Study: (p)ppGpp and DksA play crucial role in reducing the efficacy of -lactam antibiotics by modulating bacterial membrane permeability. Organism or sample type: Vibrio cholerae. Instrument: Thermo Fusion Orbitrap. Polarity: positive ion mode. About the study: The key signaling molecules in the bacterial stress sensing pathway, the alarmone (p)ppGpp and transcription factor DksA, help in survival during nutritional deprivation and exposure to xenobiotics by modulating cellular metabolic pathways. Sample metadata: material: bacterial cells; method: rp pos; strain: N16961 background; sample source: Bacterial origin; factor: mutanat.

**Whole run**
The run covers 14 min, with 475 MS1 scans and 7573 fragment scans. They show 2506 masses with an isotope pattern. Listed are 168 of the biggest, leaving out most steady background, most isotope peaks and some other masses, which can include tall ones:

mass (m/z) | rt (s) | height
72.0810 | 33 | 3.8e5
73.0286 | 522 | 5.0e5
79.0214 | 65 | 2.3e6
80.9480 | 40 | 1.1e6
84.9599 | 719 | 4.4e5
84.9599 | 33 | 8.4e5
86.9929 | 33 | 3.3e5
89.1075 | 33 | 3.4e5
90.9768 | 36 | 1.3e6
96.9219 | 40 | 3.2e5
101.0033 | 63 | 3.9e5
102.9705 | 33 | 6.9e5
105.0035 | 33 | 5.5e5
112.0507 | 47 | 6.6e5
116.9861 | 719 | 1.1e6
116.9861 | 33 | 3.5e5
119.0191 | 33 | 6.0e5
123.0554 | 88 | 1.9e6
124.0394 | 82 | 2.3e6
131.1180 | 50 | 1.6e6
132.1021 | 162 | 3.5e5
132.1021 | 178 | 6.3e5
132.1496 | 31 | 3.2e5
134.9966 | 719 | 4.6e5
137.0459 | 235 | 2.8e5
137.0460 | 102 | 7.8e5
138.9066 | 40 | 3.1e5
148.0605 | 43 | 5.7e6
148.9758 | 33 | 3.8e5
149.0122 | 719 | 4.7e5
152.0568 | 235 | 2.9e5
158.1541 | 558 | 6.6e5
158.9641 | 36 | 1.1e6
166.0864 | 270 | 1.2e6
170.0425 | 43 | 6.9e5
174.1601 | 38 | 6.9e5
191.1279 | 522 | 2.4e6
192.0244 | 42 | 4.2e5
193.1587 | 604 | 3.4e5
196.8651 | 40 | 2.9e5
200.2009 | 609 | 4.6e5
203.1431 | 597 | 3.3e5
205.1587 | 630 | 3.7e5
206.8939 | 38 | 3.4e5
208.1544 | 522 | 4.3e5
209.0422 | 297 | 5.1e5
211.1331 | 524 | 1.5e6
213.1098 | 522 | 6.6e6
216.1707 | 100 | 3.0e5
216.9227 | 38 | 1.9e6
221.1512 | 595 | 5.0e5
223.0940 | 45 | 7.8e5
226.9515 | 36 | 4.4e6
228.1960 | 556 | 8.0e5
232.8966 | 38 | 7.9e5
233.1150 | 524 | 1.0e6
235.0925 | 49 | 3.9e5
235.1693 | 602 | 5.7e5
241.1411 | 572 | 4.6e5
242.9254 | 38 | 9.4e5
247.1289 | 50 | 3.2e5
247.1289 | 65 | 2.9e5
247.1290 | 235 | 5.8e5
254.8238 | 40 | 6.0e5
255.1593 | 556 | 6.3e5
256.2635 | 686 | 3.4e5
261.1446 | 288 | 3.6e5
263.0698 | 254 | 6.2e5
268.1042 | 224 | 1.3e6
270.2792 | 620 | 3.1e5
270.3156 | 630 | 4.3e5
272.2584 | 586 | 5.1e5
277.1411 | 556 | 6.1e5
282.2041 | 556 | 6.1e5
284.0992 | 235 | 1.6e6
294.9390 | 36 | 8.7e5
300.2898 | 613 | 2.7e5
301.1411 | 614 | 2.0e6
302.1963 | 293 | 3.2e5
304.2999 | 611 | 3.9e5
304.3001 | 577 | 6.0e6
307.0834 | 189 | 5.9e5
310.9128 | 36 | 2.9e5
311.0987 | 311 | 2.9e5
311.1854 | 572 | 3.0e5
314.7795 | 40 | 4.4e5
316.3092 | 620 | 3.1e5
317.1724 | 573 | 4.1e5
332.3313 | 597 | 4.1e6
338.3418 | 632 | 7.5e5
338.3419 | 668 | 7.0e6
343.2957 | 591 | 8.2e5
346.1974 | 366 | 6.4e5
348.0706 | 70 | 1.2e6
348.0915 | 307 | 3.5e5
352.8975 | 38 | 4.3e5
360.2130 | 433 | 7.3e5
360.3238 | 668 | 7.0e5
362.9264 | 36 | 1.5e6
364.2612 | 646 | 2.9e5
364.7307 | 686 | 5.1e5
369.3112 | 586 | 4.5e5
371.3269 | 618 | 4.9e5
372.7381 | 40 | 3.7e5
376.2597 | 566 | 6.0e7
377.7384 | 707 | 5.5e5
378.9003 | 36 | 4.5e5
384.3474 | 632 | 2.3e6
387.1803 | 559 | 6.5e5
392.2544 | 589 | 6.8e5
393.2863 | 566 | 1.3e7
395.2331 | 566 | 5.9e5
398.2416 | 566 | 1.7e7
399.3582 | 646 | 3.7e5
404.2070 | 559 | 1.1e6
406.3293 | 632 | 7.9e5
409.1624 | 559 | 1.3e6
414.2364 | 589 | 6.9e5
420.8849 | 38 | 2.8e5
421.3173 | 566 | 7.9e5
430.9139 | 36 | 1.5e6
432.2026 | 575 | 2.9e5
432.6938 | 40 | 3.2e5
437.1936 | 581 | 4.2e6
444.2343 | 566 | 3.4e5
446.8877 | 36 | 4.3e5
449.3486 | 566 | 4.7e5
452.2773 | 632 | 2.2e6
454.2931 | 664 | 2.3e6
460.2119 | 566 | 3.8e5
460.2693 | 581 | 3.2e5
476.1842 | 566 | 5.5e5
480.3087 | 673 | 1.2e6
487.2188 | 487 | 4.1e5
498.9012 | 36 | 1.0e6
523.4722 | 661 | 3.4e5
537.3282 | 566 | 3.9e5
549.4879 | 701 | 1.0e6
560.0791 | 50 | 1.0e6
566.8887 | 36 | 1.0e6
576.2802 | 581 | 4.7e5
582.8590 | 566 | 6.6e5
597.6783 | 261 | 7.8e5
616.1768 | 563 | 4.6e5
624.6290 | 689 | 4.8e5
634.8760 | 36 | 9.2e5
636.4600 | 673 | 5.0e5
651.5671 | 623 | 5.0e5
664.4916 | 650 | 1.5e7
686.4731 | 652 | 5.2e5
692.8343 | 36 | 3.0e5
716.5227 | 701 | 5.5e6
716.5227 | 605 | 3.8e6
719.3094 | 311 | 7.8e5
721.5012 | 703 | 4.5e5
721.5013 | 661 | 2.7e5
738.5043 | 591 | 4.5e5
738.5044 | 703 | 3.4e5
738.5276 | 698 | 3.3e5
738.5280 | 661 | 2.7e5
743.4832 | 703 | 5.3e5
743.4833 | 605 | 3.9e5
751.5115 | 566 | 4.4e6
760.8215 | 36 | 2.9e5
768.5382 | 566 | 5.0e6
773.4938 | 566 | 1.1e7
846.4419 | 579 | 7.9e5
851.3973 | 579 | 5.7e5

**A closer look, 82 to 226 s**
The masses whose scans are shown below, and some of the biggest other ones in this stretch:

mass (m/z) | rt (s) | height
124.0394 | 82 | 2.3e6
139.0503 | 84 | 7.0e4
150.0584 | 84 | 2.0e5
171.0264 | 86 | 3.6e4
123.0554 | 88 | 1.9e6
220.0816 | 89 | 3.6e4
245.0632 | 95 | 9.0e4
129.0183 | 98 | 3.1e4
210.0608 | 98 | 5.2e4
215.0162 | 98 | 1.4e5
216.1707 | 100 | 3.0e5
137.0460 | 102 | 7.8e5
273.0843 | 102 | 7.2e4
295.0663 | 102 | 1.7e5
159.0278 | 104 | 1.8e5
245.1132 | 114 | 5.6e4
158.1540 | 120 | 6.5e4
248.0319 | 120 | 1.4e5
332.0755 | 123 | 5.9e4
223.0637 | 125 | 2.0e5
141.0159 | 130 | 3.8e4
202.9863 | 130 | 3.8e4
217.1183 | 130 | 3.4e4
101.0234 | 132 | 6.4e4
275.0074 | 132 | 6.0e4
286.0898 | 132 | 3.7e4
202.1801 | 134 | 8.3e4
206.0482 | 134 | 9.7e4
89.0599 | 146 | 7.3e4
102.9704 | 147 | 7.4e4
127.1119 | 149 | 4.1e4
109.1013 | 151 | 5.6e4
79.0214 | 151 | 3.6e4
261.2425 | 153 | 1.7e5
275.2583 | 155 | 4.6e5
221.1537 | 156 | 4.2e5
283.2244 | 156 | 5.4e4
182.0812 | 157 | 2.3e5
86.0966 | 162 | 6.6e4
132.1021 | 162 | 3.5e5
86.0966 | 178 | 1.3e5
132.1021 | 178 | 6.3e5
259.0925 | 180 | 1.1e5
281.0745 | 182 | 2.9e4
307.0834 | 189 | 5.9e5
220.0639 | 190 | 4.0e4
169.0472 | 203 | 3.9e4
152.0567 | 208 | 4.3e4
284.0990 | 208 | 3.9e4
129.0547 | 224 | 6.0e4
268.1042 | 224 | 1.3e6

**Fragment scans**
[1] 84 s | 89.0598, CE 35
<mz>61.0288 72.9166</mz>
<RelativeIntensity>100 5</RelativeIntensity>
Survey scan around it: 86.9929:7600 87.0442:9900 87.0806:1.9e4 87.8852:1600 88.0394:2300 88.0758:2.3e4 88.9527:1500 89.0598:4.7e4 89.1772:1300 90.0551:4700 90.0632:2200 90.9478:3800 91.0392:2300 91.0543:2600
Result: Ion formula C4H9O2+; adduct and structure open. A better scan would help confirm this. (p = 0.98).
Assigned peaks:
- m/z 61.0288 C2H5O2+ (loss of C2H4)
Ranked candidates for C4H8O2 [M+H]+:
- Ethyl acetate, CCOC(C)=O, p=0.27
- something else, p=0.73

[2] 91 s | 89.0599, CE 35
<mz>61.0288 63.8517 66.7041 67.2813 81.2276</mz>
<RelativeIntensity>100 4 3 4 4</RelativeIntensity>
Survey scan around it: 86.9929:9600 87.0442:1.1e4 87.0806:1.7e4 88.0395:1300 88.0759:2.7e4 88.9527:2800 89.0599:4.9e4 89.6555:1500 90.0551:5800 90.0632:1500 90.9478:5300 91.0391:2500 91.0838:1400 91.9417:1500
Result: Tentatively Ethyl acetate, CCOC(C)=O (C4H8O2, [M+H]+). A better scan would help confirm this. (p = 0.54).
Assigned peaks:
- m/z 61.0288 C2H5O2+ (loss of C2H4)
Ranked candidates for C4H8O2 [M+H]+:
- Ethyl acetate, CCOC(C)=O, p=0.54
- Isopropyl formate, CC(C)OC=O, p=0.08
- something else, p=0.38

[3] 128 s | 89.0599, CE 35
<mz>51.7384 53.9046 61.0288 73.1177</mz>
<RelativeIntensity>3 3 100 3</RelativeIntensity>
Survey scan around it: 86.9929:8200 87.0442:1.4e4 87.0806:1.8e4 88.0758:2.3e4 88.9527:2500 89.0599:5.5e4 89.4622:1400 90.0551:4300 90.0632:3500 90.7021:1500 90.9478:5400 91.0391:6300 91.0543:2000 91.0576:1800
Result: Ion formula C4H9O2+; adduct and structure open. A better scan would help confirm this. (p = 0.97).
Assigned peaks:
- m/z 61.0288 C2H5O2+ (loss of C2H4)
Ranked candidates for C4H8O2 [M+H]+:
- Ethyl acetate, CCOC(C)=O, p=0.19
- something else, p=0.81

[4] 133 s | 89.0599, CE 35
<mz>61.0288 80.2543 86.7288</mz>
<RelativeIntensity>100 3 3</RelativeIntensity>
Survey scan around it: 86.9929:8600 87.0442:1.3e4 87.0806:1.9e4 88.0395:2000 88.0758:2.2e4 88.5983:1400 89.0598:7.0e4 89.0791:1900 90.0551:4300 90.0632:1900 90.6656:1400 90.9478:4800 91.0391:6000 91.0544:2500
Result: C4H9O2+; most likely C4H8O2 as [M+H]+. No structure assigned. A better scan would help confirm this. (p = 0.71).
Assigned peaks:
- m/z 61.0288 C2H5O2+ (loss of C2H4)
Ranked candidates for C4H8O2 [M+H]+:
- Ethyl acetate, CCOC(C)=O, p=0.45
- Isopropyl formate, CC(C)OC=O, p=0.09
- 1,3-Dioxane, C1COCOC1, p=0.03
- something else, p=0.43

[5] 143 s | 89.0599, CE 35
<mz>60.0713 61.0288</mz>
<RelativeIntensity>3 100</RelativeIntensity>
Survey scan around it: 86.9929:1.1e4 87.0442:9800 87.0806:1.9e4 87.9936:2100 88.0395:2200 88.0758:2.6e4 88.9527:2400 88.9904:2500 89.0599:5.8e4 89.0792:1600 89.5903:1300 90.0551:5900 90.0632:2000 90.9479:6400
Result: Ion formula C4H9O2+; adduct and structure open. (p = 0.99).
Assigned peaks:
- m/z 61.0288 C2H5O2+ (loss of C2H4)

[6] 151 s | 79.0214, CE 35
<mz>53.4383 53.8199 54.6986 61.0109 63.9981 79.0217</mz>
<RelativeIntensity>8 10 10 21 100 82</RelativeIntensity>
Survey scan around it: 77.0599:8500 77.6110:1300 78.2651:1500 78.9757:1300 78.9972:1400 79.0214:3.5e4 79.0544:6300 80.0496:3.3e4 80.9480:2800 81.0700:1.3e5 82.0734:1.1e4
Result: [M+H]+ of C2H6OS: Dimethyl sulfoxide, C[S+](C)[O-]. (p = 0.90).
Assigned peaks:
- m/z 61.0109 C2H5S+ (loss of H2O)
- m/z 79.0217 C2H7OS+ precursor
Ranked candidates for C2H6OS [M+H]+:
- Dimethyl sulfoxide, C[S+](C)[O-], p=0.90
- something else, p=0.10

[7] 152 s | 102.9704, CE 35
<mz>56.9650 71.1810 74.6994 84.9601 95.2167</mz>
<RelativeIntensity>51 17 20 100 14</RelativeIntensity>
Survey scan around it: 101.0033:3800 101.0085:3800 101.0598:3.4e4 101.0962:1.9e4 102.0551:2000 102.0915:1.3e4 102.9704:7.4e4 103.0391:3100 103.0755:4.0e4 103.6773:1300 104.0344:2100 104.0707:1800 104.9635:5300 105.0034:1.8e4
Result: Likely inorganic or metal-containing ion. (p = 0.80)

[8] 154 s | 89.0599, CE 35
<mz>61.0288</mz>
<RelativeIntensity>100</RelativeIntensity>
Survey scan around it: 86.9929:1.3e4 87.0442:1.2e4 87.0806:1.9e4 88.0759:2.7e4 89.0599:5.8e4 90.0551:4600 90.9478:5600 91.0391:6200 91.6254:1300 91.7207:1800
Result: Tentatively Ethyl acetate, CCOC(C)=O (C4H8O2, [M+H]+). A better scan would help confirm this. (p = 0.54).
Assigned peaks:
- m/z 61.0288 C2H5O2+ (loss of C2H4)
Ranked candidates for C4H8O2 [M+H]+:
- Ethyl acetate, CCOC(C)=O, p=0.54
- Isopropyl formate, CC(C)OC=O, p=0.07
- 1,3-Dioxane, C1COCOC1, p=0.04
- something else, p=0.35

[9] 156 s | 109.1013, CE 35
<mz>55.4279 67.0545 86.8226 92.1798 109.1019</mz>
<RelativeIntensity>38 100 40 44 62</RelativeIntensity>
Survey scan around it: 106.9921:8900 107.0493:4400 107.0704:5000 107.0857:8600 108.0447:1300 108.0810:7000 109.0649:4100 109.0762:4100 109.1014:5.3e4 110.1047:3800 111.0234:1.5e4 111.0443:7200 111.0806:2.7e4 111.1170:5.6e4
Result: Ion formula C8H13+; adduct and structure open. A better scan would help confirm this.

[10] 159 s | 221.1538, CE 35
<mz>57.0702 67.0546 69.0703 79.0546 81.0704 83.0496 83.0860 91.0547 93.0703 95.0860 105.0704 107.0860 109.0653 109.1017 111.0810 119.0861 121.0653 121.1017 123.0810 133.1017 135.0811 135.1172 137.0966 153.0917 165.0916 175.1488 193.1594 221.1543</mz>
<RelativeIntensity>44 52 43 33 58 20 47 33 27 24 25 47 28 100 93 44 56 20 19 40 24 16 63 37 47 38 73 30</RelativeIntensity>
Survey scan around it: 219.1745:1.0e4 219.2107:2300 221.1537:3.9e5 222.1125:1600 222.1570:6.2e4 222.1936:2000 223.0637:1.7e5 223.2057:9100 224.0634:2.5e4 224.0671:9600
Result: Ion formula C14H21O2+; adduct and structure open. (p = 1.00).
Assigned peaks:
- m/z 57.0702 C4H9+ (loss of C10H12O2)
- m/z 67.0546 C5H7+ (loss of C9H14O2)
- m/z 69.0703 C5H9+ (loss of C9H12O2)
- m/z 79.0546 C6H7+ (loss of C8H14O2)
- m/z 81.0704 C6H9+ (loss of C8H12O2)
- m/z 83.0496 C5H7O+ (loss of C9H14O)
- m/z 83.0860 C6H11+ (loss of C8H10O2)
- m/z 91.0547 C7H7+ (loss of C7H14O2)
- m/z 93.0703 C7H9+ (loss of C7H12O2)
- m/z 95.0860 C7H11+ (loss of C7H10O2)
- m/z 105.0704 C8H9+ (loss of C6H12O2)
- m/z 107.0860 C8H11+ (loss of C6H10O2)
- m/z 109.0653 C7H9O+ (loss of C7H12O)
- m/z 109.1017 C8H13+ (loss of C6H8O2)
- m/z 111.0810 C7H11O+ (loss of C7H10O)
- m/z 119.0861 C9H11+ (loss of C5H10O2)
- m/z 121.0653 C8H9O+ (loss of C6H12O)
- m/z 121.1017 C9H13+ (loss of C5H8O2)
- m/z 123.0810 C8H11O+ (loss of C6H10O)
- m/z 133.1017 C10H13+ (loss of C4H8O2)
- m/z 135.0811 C9H11O+ (loss of C5H10O)
- m/z 135.1172 C10H15+ (loss of C4H6O2)
- m/z 137.0966 C9H13O+ (loss of C5H8O)
- m/z 153.0917 C9H13O2+ (loss of C5H8)
- m/z 165.0916 C10H13O2+ (loss of C4H8)
- m/z 175.1488 C13H19+ (loss of CH2O2)
- m/z 193.1594 C13H21O+ (loss of CO)
- m/z 221.1543 C14H21O2+ precursor

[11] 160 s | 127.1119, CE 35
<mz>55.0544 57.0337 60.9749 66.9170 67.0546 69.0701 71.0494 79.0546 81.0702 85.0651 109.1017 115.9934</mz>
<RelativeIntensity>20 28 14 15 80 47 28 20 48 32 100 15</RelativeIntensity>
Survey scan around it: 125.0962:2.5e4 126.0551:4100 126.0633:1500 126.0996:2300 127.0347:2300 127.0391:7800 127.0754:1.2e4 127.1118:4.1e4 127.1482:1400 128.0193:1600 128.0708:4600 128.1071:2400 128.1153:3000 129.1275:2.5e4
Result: C8H15O+; most likely C8H14O as [M+H]+. No structure assigned. (p = 0.92).
Assigned peaks:
- m/z 55.0544 C4H7+ (loss of C4H8O)
- m/z 57.0337 C3H5O+ (loss of C5H10)
- m/z 67.0546 C5H7+ (loss of C3H8O)
- m/z 69.0701 C5H9+ (loss of C3H6O)
- m/z 71.0494 C4H7O+ (loss of C4H8)
- m/z 79.0546 C6H7+
- m/z 81.0702 C6H9+ (loss of C2H6O)
- m/z 85.0651 C5H9O+ (loss of C3H6)
- m/z 109.1017 C8H13+ (loss of H2O)

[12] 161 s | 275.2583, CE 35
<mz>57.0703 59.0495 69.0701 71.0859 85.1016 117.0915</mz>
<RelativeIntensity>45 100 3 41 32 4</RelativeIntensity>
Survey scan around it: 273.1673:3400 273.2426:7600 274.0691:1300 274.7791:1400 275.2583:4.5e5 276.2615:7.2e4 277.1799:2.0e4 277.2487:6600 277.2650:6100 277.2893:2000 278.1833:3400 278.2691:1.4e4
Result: C16H35O3+; most likely C16H34O3 as [M+H]+. No structure assigned. (p = 0.99).
Assigned peaks:
- m/z 57.0703 C4H9+
- m/z 59.0495 C3H7O+
- m/z 71.0859 C5H11+
- m/z 85.1016 C6H13+ (loss of C10H22O3)
- m/z 117.0915 C6H13O2+ (loss of C10H22O)
Ranked candidates for C16H34O3 [M+H]+:
- 1-(1-decoxypropan-2-yloxy)propan-2-ol, CCCCCCCCCCOCC(C)OCC(C)O, p=0.11
- CC(C)CCCC(C)CCOCC(C)OCC(C)O (in silico), p=0.08
- something else, p=0.81

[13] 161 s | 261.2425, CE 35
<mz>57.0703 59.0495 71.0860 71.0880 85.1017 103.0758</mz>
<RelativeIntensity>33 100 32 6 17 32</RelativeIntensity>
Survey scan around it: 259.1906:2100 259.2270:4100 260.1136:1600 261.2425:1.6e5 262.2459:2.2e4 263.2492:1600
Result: C15H33O3+; most likely C15H32O3 as [M+H]+. No structure assigned. (p = 0.97). Class: Organooxygen compounds.
Assigned peaks:
- m/z 57.0703 C4H9+
- m/z 59.0495 C3H7O+
- m/z 71.0860 C5H11+ (loss of C10H22O3)
- m/z 85.1017 C6H13+ (loss of C9H20O3)
- m/z 103.0758 C5H11O2+ (loss of C10H22O)
Ranked candidates for C15H32O3 [M+H]+:
- 1-[2-(2-methoxyethoxy)ethoxy]decane, CCCCCCCCCCOCCOCCOC, p=0.45
- something else, p=0.55

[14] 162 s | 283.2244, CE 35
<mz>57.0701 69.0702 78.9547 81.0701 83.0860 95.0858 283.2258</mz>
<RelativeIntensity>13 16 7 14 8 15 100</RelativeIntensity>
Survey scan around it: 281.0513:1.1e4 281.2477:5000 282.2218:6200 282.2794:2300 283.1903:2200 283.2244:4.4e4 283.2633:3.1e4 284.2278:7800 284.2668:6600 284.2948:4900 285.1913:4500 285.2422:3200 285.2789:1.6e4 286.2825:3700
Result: C15H32NaO3+; most likely C15H32O3 as [M+Na]+. No structure assigned. Another ion of the same compound would help confirm this. (p = 0.90).
Assigned peaks:
- m/z 57.0701 C4H9+
- m/z 69.0702 C5H9+
- m/z 81.0701 C6H9+
- m/z 83.0860 C6H11+
- m/z 95.0858 C7H11+
- m/z 283.2258 C15H32NaO3+ precursor

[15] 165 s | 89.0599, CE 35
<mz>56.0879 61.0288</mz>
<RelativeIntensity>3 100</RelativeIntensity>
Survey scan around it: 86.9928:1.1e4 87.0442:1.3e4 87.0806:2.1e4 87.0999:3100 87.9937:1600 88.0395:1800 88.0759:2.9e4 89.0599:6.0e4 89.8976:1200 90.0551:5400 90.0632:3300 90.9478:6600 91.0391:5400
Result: Ion formula C4H9O2+; adduct and structure open. (p = 1.00).
Assigned peaks:
- m/z 61.0288 C2H5O2+ (loss of C2H4)
Ranked candidates for C4H8O2 [M+H]+:
- Ethyl acetate, CCOC(C)=O, p=0.08
- Isopropyl formate, CC(C)OC=O, p=0.03
- something else, p=0.89

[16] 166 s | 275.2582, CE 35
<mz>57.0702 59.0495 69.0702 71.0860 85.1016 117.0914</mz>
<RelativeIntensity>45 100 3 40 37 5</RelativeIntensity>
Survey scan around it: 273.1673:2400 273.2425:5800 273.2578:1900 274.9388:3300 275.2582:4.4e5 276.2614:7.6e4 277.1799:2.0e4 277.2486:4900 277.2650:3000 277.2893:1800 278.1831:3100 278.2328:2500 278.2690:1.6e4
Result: C16H35O3+; most likely C16H34O3 as [M+H]+. No structure assigned. (p = 0.99).
Assigned peaks:
- m/z 57.0702 C4H9+
- m/z 59.0495 C3H7O+
- m/z 71.0860 C5H11+
- m/z 85.1016 C6H13+ (loss of C10H22O3)
- m/z 117.0914 C6H13O2+ (loss of C10H22O)
Ranked candidates for C16H34O3 [M+H]+:
- 1-(1-decoxypropan-2-yloxy)propan-2-ol, CCCCCCCCCCOCC(C)OCC(C)O, p=0.11
- CC(C)CCCC(C)CCOCC(C)OCC(C)O (in silico), p=0.08
- something else, p=0.81

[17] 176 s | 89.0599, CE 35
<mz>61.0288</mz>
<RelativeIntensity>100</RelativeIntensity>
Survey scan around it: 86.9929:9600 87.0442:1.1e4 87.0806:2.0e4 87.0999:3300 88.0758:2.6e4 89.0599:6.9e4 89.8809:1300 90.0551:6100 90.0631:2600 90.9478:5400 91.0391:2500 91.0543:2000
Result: Ion formula C4H9O2+; adduct and structure open. (p = 0.99).
Assigned peaks:
- m/z 61.0288 C2H5O2+ (loss of C2H4)
Ranked candidates for C4H8O2 [M+H]+:
- Ethyl acetate, CCOC(C)=O, p=0.08
- Isopropyl formate, CC(C)OC=O, p=0.04
- something else, p=0.88

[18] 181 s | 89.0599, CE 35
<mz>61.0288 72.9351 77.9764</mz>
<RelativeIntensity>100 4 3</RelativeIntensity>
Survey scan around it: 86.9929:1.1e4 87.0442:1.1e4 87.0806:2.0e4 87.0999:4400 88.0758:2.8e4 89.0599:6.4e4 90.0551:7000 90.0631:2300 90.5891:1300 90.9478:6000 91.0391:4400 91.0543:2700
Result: Tentatively Ethyl acetate, CCOC(C)=O (C4H8O2, [M+H]+). A better scan would help confirm this. (p = 0.54).
Assigned peaks:
- m/z 61.0288 C2H5O2+ (loss of C2H4)
Ranked candidates for C4H8O2 [M+H]+:
- Ethyl acetate, CCOC(C)=O, p=0.54
- Isopropyl formate, CC(C)OC=O, p=0.09
- something else, p=0.37

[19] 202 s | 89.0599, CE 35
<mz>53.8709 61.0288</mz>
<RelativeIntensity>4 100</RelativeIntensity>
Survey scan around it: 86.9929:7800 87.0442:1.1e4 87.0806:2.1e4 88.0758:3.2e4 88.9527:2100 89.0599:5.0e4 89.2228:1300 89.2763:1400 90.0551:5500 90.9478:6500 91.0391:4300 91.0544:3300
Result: C4H9O2+; most likely C4H8O2 as [M+H]+. No structure assigned. A better scan would help confirm this. (p = 0.71).
Assigned peaks:
- m/z 61.0288 C2H5O2+ (loss of C2H4)
Ranked candidates for C4H8O2 [M+H]+:
- Ethyl acetate, CCOC(C)=O, p=0.47
- Isopropyl formate, CC(C)OC=O, p=0.07
- 2-methyloxetan-2-ol, CC1(O)CCO1, p=0.03
- something else, p=0.43

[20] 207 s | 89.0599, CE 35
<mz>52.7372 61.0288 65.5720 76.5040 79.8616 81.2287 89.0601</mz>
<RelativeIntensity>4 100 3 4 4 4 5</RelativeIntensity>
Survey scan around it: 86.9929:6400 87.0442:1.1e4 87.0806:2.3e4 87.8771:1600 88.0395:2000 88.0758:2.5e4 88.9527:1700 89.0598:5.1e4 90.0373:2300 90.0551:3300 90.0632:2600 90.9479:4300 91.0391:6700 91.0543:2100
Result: Tentatively Ethyl acetate, CCOC(C)=O (C4H8O2, [M+H]+). A better scan would help confirm this. (p = 0.54).
Assigned peaks:
- m/z 61.0288 C2H5O2+ (loss of C2H4)
- m/z 89.0601 C4H9O2+ precursor
Ranked candidates for C4H8O2 [M+H]+:
- Ethyl acetate, CCOC(C)=O, p=0.54
- Isopropyl formate, CC(C)OC=O, p=0.07
- 1,3-Dioxane, C1COCOC1, p=0.03
- something else, p=0.36

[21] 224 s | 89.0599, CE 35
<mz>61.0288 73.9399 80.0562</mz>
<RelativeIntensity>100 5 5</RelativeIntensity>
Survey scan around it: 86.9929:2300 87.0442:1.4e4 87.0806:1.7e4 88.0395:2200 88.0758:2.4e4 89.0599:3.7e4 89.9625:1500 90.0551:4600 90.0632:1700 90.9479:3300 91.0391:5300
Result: C4H9O2+; most likely C4H8O2 as [M+H]+. No structure assigned. (p = 0.77).
Assigned peaks:
- m/z 61.0288 C2H5O2+ (loss of C2H4)
Ranked candidates for C4H8O2 [M+H]+:
- Ethyl acetate, CCOC(C)=O, p=0.36
- Isopropyl formate, CC(C)OC=O, p=0.11
- something else, p=0.53

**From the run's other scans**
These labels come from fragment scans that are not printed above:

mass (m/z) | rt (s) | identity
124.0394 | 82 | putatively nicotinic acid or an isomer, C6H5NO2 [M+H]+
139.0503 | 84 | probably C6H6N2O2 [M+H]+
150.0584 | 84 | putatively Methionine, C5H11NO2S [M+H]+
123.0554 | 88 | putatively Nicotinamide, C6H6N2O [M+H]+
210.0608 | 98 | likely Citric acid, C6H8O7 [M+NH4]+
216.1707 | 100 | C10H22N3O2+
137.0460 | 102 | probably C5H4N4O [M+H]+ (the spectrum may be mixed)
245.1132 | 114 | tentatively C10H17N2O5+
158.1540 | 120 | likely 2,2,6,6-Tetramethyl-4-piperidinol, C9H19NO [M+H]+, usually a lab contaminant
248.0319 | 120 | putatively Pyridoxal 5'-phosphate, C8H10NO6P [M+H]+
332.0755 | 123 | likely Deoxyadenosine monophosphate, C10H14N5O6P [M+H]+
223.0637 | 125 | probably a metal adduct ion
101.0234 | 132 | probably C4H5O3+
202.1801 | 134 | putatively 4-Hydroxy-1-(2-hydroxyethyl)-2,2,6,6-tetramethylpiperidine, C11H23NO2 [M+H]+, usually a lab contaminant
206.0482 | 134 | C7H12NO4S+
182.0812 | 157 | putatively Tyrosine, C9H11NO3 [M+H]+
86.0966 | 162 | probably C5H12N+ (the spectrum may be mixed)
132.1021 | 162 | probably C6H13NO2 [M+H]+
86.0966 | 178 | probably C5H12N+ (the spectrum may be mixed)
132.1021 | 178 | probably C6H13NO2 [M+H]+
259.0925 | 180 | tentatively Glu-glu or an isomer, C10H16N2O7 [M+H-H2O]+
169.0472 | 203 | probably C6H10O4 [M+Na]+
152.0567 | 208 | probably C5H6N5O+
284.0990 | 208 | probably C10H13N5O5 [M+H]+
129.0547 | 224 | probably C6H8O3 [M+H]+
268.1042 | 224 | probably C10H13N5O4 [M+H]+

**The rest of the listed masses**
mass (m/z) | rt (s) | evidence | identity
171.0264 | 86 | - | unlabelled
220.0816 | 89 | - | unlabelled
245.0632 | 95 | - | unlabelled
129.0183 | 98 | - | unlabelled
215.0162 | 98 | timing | probably [M+Na]+ of the molecule that gives 210.0608 (likely Citric acid)
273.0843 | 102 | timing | probably [2M+H]+ of the molecule that gives 137.0460 (C5H4N4O)
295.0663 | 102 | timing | probably [2M+Na]+ of the molecule that gives 137.0460 (C5H4N4O)
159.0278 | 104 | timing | probably [M+Na]+ of the molecule that gives 137.0460 (C5H4N4O)
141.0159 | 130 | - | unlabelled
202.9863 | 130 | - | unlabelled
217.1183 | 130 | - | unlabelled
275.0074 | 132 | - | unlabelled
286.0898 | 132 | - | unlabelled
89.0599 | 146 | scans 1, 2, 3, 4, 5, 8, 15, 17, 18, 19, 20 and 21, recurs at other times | tentatively Ethyl acetate, C4H8O2 [M+H]+, usually a lab contaminant (perhaps background, or a peak's tail)
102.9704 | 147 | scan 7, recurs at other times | probably an inorganic or metal-containing ion (perhaps background, or a peak's tail)
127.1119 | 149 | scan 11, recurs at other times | probably C8H14O [M+H]+ (perhaps background, or a peak's tail)
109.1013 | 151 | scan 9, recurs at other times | probably C8H13+ (perhaps background, or a peak's tail)
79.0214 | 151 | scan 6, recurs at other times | Dimethyl sulfoxide, C2H6OS [M+H]+, usually a lab contaminant (perhaps background, or a peak's tail)
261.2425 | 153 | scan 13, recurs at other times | probably C15H32O3 [M+H]+ (perhaps background, or a peak's tail)
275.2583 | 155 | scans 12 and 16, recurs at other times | probably C16H34O3 [M+H]+ (perhaps background, or a peak's tail)
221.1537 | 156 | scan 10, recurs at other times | C14H21O2+ (perhaps background, or a peak's tail)
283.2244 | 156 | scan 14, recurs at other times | probably C15H32O3 [M+Na]+ (perhaps background, or a peak's tail)
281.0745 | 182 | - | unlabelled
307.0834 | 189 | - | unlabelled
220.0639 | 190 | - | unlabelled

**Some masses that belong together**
- At 98 s, 2 masses probably come from one molecule, likely Citric acid (C6H8O7): 210.0608 [M+NH4]+ and 215.0162 [M+Na]+.
- At 102 s, 4 masses probably come from one molecule, C5H4N4O: 137.0460 [M+H]+, 159.0278 [M+Na]+, 273.0843 [2M+H]+ and 295.0663 [2M+Na]+.